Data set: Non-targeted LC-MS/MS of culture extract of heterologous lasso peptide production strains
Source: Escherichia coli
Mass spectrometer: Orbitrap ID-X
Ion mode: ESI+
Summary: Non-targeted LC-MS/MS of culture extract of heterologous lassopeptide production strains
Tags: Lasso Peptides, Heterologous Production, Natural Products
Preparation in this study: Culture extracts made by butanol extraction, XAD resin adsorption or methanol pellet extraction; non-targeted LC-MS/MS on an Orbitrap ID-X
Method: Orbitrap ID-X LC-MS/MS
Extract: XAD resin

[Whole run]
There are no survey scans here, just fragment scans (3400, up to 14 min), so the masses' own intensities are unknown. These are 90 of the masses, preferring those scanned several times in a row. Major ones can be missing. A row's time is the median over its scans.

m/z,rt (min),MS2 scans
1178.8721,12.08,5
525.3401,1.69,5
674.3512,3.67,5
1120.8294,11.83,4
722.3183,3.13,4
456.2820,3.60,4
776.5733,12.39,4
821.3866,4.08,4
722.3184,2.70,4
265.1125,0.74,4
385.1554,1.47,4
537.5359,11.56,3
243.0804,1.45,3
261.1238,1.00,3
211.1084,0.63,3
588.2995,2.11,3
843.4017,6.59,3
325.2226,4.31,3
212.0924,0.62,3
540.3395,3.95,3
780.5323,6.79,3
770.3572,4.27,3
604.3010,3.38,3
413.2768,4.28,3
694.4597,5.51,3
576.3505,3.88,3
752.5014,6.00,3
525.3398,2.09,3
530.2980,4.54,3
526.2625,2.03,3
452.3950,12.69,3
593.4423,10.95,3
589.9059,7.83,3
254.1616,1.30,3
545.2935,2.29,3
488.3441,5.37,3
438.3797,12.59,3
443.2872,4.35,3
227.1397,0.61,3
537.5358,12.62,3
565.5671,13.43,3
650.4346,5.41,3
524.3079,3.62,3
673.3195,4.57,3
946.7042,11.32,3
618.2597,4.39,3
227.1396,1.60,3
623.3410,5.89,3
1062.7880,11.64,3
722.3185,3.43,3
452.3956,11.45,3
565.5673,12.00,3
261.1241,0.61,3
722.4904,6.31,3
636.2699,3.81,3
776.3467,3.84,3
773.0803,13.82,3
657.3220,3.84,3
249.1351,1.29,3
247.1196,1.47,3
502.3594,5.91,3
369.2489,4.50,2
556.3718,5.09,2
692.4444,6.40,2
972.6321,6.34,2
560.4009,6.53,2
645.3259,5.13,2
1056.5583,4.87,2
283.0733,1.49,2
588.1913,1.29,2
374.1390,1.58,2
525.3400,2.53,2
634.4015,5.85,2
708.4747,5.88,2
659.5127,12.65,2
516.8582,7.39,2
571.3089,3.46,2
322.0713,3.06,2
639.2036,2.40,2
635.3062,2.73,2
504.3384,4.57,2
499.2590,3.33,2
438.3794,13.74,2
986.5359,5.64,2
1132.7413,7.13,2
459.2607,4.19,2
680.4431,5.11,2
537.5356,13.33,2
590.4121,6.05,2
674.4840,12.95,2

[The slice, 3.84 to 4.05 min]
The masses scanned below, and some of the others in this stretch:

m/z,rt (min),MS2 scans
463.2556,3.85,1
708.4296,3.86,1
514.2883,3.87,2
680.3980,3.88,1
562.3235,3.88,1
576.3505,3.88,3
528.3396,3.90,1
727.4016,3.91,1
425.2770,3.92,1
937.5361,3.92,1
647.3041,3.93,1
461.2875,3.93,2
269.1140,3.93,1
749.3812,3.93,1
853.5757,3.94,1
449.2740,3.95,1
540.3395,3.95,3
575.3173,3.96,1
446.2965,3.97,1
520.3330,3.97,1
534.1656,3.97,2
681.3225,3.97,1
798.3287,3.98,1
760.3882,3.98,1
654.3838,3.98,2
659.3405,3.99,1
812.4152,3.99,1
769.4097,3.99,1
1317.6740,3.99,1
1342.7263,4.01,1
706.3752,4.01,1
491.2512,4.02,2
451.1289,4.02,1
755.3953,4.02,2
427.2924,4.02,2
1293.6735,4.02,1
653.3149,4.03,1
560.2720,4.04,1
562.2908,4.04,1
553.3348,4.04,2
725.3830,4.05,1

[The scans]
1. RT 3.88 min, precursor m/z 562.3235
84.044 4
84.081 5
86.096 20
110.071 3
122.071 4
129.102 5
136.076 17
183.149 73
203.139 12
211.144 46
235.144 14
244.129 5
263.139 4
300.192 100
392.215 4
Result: Likely formula C26H45N5O7 ([M+Na]+, ion C26H45N5NaO7+). Confidence 0.91. Likely class: Polypeptides. Another ion of the same compound would help confirm this.
Peak formulas, by exact mass:
m/z 84.081 C5H10N+
m/z 86.096 C5H12N+
m/z 129.102 C6H13N2O+
m/z 136.076 C8H10NO+
m/z 183.149 C10H19N2O+
m/z 203.139 C9H19N2O3+
m/z 211.144 C11H19N2O2+
m/z 235.144 C13H19N2O2+
m/z 244.129 C10H18N3O4+
m/z 263.139 C14H19N2O3+
m/z 300.192 C14H26N3O4+

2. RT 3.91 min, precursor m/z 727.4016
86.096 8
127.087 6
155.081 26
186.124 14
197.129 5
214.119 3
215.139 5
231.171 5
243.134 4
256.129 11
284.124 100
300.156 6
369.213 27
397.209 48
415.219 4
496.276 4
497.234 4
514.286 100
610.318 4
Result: Likely formula C32H54N8O11 ([M+H]+, ion C32H55N8O11+). Confidence 0.95.
Peak formulas, by exact mass:
m/z 86.096 C5H12N+
m/z 127.087 C6H11N2O+
m/z 155.081 C7H11N2O2+
m/z 186.124 C8H16N3O2+
m/z 197.129 C10H17N2O2+
m/z 215.139 C10H19N2O3+
m/z 231.171 C11H23N2O3+
m/z 256.129 C11H18N3O4+
m/z 610.318 C27H44N7O9+ (loss of C5H11NO2)
Ranked candidates for C32H54N8O11 [M+H]+:
CCC(C)C(NC(=O)C(CCC(=O)O)NC(=O)CNC(=O)C1CCCN1C(=O)C(NC(=O)C(N)CC(N)=O)C(C)C)C(=O)NC(C(=O)O)C(C)C (in silico): 8%
CC(C)CC(NC(=O)C(CCC(=O)O)NC(=O)CNC(=O)C1CCCN1C(=O)C(NC(=O)C(N)CC(N)=O)C(C)C)C(=O)NC(C(=O)O)C(C)C (in silico): 3%
not listed: 89%

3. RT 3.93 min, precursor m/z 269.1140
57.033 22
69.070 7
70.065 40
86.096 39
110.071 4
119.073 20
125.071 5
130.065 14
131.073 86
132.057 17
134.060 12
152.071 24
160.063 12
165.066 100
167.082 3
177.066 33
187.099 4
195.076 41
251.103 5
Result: [M+H]+ of C12H16N2O5, probably Corynecin II, CCC(=O)NC(CO)C(O)c1ccc([N+](=O)[O-])cc1. Confidence 0.81. Likely class: Benzene and substituted derivatives.
Peak formulas, by exact mass:
m/z 57.033 C3H5O+
m/z 69.070 C5H9+
m/z 70.065 C4H8N+ (loss of C8H9NO5)
m/z 86.096 C5H12N+ (loss of C7H5NO5)
m/z 119.073 C8H9N+•
m/z 125.071 C6H9N2O+ (loss of C6H8O4)
m/z 130.065 C9H8N+ (loss of C3H9NO5)
m/z 131.073 C9H9N+•
m/z 132.057 C9H8O+•
m/z 134.060 C8H8NO+ (loss of C4H9NO4)
m/z 152.071 C8H10NO2+ (loss of C4H7NO3)
m/z 160.063 C9H8N2O+•
m/z 165.066 C8H9N2O2+ (loss of C4H8O3)
m/z 177.066 C9H9N2O2+ (loss of C3H8O3)
m/z 195.076 C9H11N2O3+ (loss of C3H6O2)
m/z 251.103 C12H15N2O4+ (loss of H2O)
Ranked candidates for C12H16N2O5 [M+H]+:
Corynecin II, CCC(=O)NC(CO)C(O)c1ccc([N+](=O)[O-])cc1: 81%
not listed: 19%

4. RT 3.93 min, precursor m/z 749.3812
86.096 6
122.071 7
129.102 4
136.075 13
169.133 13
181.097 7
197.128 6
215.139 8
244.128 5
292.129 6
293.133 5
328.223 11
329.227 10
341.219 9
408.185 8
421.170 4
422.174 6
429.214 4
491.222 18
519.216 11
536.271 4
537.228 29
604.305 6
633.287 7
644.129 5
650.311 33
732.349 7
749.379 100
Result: Comes out with scan 2, and together they fit one molecule, C32H54N8O11, as [M+H]+ there and [M+Na]+ here. That would make the ion C32H54N8NaO11+.
Peak formulas, by exact mass:
m/z 86.096 C5H12N+
m/z 122.071 C6H8N3+
m/z 129.102 C6H13N2O+
m/z 136.075 C8H10NO+
m/z 169.133 C9H17N2O+
m/z 181.097 C9H13N2O2+
m/z 197.128 C10H17N2O2+
m/z 215.139 C10H19N2O3+
m/z 604.305 C26H43N7NaO8+ (loss of C6H11NO3)
m/z 650.311 C27H45N7NaO10+ (loss of C5H9NO)
m/z 749.379 C32H54N8NaO11+ (precursor)

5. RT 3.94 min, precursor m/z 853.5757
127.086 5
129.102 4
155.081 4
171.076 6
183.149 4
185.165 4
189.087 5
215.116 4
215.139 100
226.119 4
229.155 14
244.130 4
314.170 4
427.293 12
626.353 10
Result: Tentative composition C42H77N8O10+. Another ion of the same compound would help confirm this. Confidence 0.67.
Peak formulas, by exact mass:
m/z 127.086 C6H11N2O+
m/z 171.076 C7H11N2O3+
m/z 183.149 C10H19N2O+
m/z 185.165 C10H21N2O+
m/z 189.087 C7H13N2O4+
m/z 215.139 C10H19N2O3+
m/z 229.155 C11H21N2O3+
m/z 626.353 C28H48N7O9+

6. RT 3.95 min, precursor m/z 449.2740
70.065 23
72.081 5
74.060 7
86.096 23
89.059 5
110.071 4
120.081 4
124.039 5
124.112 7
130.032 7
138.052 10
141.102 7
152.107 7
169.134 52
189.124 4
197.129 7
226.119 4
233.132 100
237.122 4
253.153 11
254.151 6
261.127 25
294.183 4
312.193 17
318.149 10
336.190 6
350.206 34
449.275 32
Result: Likely formula C21H38N4O5 ([M+Na]+, ion C21H38N4NaO5+). Confidence 0.84.
Peak formulas, by exact mass:
m/z 70.065 C4H8N+
m/z 72.081 C4H10N+
m/z 74.060 C3H8NO+
m/z 86.096 C5H12N+
m/z 124.039 C6H6NO2+
m/z 124.112 C8H14N+
m/z 138.052 C5H9NNaO2+
m/z 141.102 C7H13N2O+
m/z 152.107 C9H14NO+
m/z 169.134 C9H17N2O+
m/z 189.124 C8H17N2O3+
m/z 197.129 C10H17N2O2+
m/z 226.119 C10H16N3O3+
m/z 233.132 C18H17+
m/z 237.122 C10H18N2NaO3+
m/z 253.153 C11H22N2NaO3+ (loss of C10H16N2O2)
m/z 336.190 C15H27N3NaO4+ (loss of C6H11NO)
m/z 449.275 C21H38N4NaO5+ (precursor)

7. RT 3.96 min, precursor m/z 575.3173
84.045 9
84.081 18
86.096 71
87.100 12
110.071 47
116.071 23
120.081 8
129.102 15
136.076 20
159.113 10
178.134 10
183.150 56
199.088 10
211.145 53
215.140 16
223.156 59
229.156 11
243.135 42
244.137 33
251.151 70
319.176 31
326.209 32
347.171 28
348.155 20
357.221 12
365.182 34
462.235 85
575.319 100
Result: Likely formula C26H44N6O7 ([M+Na]+, ion C26H44N6NaO7+). This scan alone may not settle the call. Confidence 0.70.
Peak formulas, by exact mass:
m/z 84.045 C4H6NO+
m/z 84.081 C5H10N+
m/z 86.096 C5H12N+
m/z 110.071 C5H8N3+
m/z 116.071 C5H10NO2+
m/z 120.081 C8H10N+
m/z 129.102 C6H13N2O+
m/z 136.076 C8H10NO+
m/z 159.113 C7H15N2O2+
m/z 178.134 C10H16N3+
m/z 183.150 C10H19N2O+
m/z 211.145 C11H19N2O2+
m/z 215.140 C10H19N2O3+
m/z 223.156 C11H19N4O+
m/z 244.137 C7H19N5NaO3+
m/z 348.155 C17H22N3O5+
m/z 365.182 C17H25N4O5+
m/z 575.319 C26H44N6NaO7+ (precursor)

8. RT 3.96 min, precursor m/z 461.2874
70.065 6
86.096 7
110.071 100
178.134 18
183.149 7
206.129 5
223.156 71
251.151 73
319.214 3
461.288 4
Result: Fragments with one fitting formula: 110.071 C5H8N3+, 86.096 C5H12N+, 70.065 C4H8N+. Often a marker: 110.071 (histidine immonium); isomers are possible. Ranked ion formulas (unconfirmed): C23H37N6O4+, score 0.14. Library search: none.

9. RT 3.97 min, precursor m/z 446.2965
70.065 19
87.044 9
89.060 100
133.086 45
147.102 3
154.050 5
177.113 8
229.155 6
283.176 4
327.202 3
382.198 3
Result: Likely formula C19H40O10 ([M+NH4]+, ion C19H44NO10+). Confidence 0.97.
Peak formulas, by exact mass:
m/z 87.044 C4H7O2+
m/z 89.060 C4H9O2+
m/z 154.050 C7H8NO3+
m/z 177.113 C8H17O4+
m/z 283.176 C12H27O7+ (loss of C7H17NO3)

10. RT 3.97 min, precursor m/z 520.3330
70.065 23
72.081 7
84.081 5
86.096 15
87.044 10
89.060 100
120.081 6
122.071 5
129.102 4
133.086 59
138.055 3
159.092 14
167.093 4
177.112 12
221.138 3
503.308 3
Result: Tentative composition C22H50NO12+. Confidence 0.79.
Peak formulas, by exact mass:
m/z 87.044 C4H7O2+
m/z 89.060 C4H9O2+
m/z 177.112 C8H17O4+

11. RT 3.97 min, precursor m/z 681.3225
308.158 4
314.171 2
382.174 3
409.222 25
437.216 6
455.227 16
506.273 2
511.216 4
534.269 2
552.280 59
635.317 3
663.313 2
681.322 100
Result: Tentatively CC(NC(=O)C(N)C(C)C)C(=O)N1CCCC1C(=O)NC(Cc1ccccc1)C(=O)N1CCCC1C(=O)NC(CCC(=O)O)C(=O)O or a related isomer (C32H46N6O9, [M+Na]+). Confidence 0.51.
Peak formulas, by exact mass:
m/z 308.158 C13H23N3NaO4+
m/z 382.174 C19H25N3NaO4+
m/z 552.280 C27H39N5NaO6+ (loss of C5H7NO3)
m/z 635.317 C31H44N6NaO7+ (loss of CH2O2)
m/z 681.322 C32H46N6NaO9+ (precursor)
Ranked candidates for C32H46N6O9 [M+Na]+:
CC(NC(=O)C(N)C(C)C)C(=O)N1CCCC1C(=O)NC(Cc1ccccc1)C(=O)N1CCCC1C(=O)NC(CCC(=O)O)C(=O)O: 35%
not listed: 65%

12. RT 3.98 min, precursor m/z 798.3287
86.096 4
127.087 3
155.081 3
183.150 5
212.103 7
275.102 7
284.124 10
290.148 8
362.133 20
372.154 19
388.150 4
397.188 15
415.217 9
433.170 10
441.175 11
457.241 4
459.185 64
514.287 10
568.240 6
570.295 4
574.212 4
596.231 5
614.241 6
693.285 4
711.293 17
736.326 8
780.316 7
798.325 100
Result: Likely formula C35H49N7O13 ([M+Na]+, ion C35H49N7NaO13+). Another ion of the same compound would help confirm this. Confidence 0.74.
Peak formulas, by exact mass:
m/z 86.096 C5H12N+
m/z 127.087 C6H11N2O+
m/z 155.081 C7H11N2O2+
m/z 183.150 C10H19N2O+
m/z 212.103 C9H14N3O3+
m/z 290.148 C13H21N3NaO3+
m/z 693.285 C32H42N6NaO10+ (loss of C3H7NO3)
m/z 711.293 C32H44N6NaO11+ (loss of C3H5NO2)
m/z 780.316 C35H47N7NaO12+ (loss of H2O)
m/z 798.325 C35H49N7NaO13+ (precursor)

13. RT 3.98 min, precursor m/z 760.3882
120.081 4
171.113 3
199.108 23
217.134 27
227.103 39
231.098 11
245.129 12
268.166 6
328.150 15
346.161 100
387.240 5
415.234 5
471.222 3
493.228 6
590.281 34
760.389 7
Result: Likely formula C36H53N7O11 ([M+H]+, ion C36H54N7O11+). Confidence 0.84. Likely class: Polypeptides. This scan alone may not settle the call.
Peak formulas, by exact mass:
m/z 199.108 C9H15N2O3+
m/z 217.134 C13H17N2O+
m/z 227.103 C10H15N2O4+
m/z 231.098 C9H15N2O5+
m/z 245.129 C14H17N2O2+
m/z 268.166 C13H22N3O3+
m/z 328.150 C14H22N3O6+
m/z 387.240 C21H31N4O3+
m/z 760.389 C36H54N7O11+ (precursor)

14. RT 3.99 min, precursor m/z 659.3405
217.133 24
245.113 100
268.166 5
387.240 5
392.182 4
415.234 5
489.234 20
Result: Appears at about the same time as scan 11, and together they fit one molecule, C32H46N6O9, as [M+Na]+ there and [M+H]+ here. Likely CC(NC(=O)C(N)C(C)C)C(=O)N1CCCC1C(=O)NC(Cc1ccccc1)C(=O)N1CCCC1C(=O)NC(CCC(=O)O)C(=O)O or a close isomer (C32H46N6O9, [M+H]+). Confidence 0.79. Likely class: Carboxylic acids and derivatives.
Peak formulas, by exact mass:
m/z 217.133 C13H17N2O+
m/z 245.113 C10H17N2O5+
m/z 268.166 C13H22N3O3+
m/z 392.182 C19H26N3O6+
m/z 489.234 C24H33N4O7+ (loss of C8H14N2O2)

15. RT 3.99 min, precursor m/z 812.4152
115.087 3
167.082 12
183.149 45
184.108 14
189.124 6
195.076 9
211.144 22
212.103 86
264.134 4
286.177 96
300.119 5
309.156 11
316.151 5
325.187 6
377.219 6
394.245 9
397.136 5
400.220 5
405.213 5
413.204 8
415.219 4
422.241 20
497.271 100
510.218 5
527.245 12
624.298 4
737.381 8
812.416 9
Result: Likely formula C35H57N9O13 ([M+H]+, ion C35H58N9O13+). Confidence 0.82.
Peak formulas, by exact mass:
m/z 167.082 C8H11N2O2+
m/z 183.149 C10H19N2O+
m/z 184.108 C8H14N3O2+
m/z 189.124 C8H17N2O3+
m/z 195.076 C9H11N2O3+
m/z 211.144 C11H19N2O2+
m/z 212.103 C9H14N3O3+
m/z 737.381 C33H53N8O11+ (loss of C2H5NO2)
m/z 812.416 C35H58N9O13+ (precursor)

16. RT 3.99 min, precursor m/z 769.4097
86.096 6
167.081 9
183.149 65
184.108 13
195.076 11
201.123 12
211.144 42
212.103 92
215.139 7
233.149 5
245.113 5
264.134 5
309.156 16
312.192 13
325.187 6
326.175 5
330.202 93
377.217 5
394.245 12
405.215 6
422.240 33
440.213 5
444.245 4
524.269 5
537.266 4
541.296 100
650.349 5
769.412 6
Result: Likely formula C34H56N8O12 ([M+H]+, ion C34H57N8O12+). Confidence 0.98.
Peak formulas, by exact mass:
m/z 86.096 C5H12N+
m/z 167.081 C8H11N2O2+
m/z 183.149 C10H19N2O+
m/z 184.108 C8H14N3O2+
m/z 195.076 C9H11N2O3+
m/z 201.123 C9H17N2O3+
m/z 211.144 C11H19N2O2+
m/z 212.103 C9H14N3O3+
m/z 215.139 C10H19N2O3+
m/z 233.149 C10H21N2O4+
m/z 245.113 C10H17N2O5+
m/z 264.134 C13H18N3O3+
m/z 312.192 C15H26N3O4+
m/z 326.175 C20H24NO3+
m/z 330.202 C15H28N3O5+
m/z 769.412 C34H57N8O12+ (precursor)

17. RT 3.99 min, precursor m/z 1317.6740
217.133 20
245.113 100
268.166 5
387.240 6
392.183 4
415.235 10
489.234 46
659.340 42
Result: Comes out with scan 14, and together they fit one molecule, C32H46N6O9, as [M+H]+ there and [2M+H]+ here. That would make the ion C64H93N12O18+.
Peak formulas, by exact mass:
m/z 217.133 C13H17N2O+
m/z 245.113 C10H17N2O5+
m/z 268.166 C13H22N3O3+
m/z 387.240 C21H31N4O3+

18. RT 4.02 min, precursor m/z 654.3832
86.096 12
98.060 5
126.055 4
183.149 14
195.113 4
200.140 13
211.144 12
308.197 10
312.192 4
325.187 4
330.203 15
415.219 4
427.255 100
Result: Likely formula C30H51N7O9 ([M+H]+, ion C30H52N7O9+). Confidence 0.91. Likely class: Polypeptides.
Peak formulas, by exact mass:
m/z 86.096 C5H12N+
m/z 98.060 C5H8NO+
m/z 126.055 C6H8NO2+
m/z 183.149 C10H19N2O+
m/z 200.140 C9H18N3O2+
m/z 211.144 C11H19N2O2+
m/z 308.197 C16H26N3O3+
m/z 427.255 C20H35N4O6+
Ranked candidates for C30H51N7O9 [M+H]+:
CCC(C)C(NC(=O)C(N)CC(N)=O)C(=O)N1CCCC1C(=O)N1CCCC1C(=O)NC(CC(C)C)C(=O)NC(C(=O)O)C(C)O: 52%
CC(C)CC(NC(=O)C1CCCN1C(=O)C1CCCN1C(=O)C(CC(C)C)NC(=O)C(N)CC(N)=O)C(=O)NC(C(=O)O)C(C)O: 6%
CCC(C)C(NC(=O)C1CCCN1C(=O)C1CCCN1C(=O)C(NC(=O)C(N)CC(N)=O)C(C)CC)C(=O)NC(C(=O)O)C(C)O (in silico): 3%
not listed: 39%

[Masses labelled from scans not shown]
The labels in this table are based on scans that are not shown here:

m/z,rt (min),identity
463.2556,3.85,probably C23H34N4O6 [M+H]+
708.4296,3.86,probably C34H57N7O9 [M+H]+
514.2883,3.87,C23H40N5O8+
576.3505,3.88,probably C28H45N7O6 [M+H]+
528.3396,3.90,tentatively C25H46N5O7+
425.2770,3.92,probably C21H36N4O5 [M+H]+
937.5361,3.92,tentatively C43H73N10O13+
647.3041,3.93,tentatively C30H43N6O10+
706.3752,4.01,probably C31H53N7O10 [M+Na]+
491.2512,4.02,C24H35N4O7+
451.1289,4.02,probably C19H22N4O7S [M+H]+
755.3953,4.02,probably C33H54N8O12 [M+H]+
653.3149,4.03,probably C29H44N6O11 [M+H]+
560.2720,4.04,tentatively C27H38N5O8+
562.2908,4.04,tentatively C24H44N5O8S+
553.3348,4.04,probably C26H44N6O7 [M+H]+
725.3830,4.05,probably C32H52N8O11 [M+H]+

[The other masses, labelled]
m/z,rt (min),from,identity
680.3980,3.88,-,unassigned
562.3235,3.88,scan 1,probably C26H45N5O7 [M+Na]+
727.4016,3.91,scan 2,probably C32H54N8O11 [M+H]+
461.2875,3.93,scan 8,unassigned
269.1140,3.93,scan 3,"likely Corynecin II, C12H16N2O5 [M+H]+"
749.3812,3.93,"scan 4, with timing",probably [M+Na]+ of the molecule that gives 727.4016 (C32H54N8O11)
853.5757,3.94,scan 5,tentatively C42H77N8O10+
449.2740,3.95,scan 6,probably C21H38N4O5 [M+Na]+
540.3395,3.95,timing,probably [M+H]+ of the molecule that gives 562.3235 (C26H45N5O7)
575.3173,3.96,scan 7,probably C26H44N6O7 [M+Na]+
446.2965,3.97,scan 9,probably C19H40O10 [M+NH4]+
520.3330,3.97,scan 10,tentatively C22H50NO12+
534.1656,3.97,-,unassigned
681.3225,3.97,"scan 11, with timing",probably [M+Na]+ of the molecule that gives 659.3405 (C32H46N6O9)
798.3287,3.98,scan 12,probably C35H49N7O13 [M+Na]+
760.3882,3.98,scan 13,probably C36H53N7O11 [M+H]+
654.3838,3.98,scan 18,probably C30H51N7O9 [M+H]+
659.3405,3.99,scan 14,"likely CC(NC(=O)C(N)C(C)C)C(=O)N1CCCC1C(=O)NC(Cc1ccccc1)C(=O)N1CCCC1C(=O)NC(CCC(=O)O)C(=O)O or an isomer, C32H46N6O9 [M+H]+"
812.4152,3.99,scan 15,probably C35H57N9O13 [M+H]+
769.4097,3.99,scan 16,probably C34H56N8O12 [M+H]+
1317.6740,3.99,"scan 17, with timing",probably [2M+H]+ of the molecule that gives 659.3405 (C32H46N6O9)
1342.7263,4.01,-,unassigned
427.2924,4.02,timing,probably [M+H]+ of the molecule that gives 449.2740 (C21H38N4O5)
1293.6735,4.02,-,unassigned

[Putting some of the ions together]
- At 3.88 min, 2 masses probably come from one molecule, C26H45N5O7: 562.3235 [M+Na]+ and 540.3395 [M+H]+.
- At 3.91 min, 2 masses probably come from one molecule, C32H54N8O11: 727.4016 [M+H]+ and 749.3812 [M+Na]+.
- At 3.95 min, 2 masses probably come from one molecule, C21H38N4O5: 449.2740 [M+Na]+ and 427.2924 [M+H]+.
- At 3.99 min, 3 masses probably come from one molecule, likely CC(NC(=O)C(N)C(C)C)C(=O)N1CCCC1C(=O)NC(Cc1ccccc1)C(=O)N1CCCC1C(=O)NC(CCC(=O)O)C(=O)O or an isomer (C32H46N6O9): 659.3405 [M+H]+, 681.3225 [M+Na]+ and 1317.6740 [2M+H]+.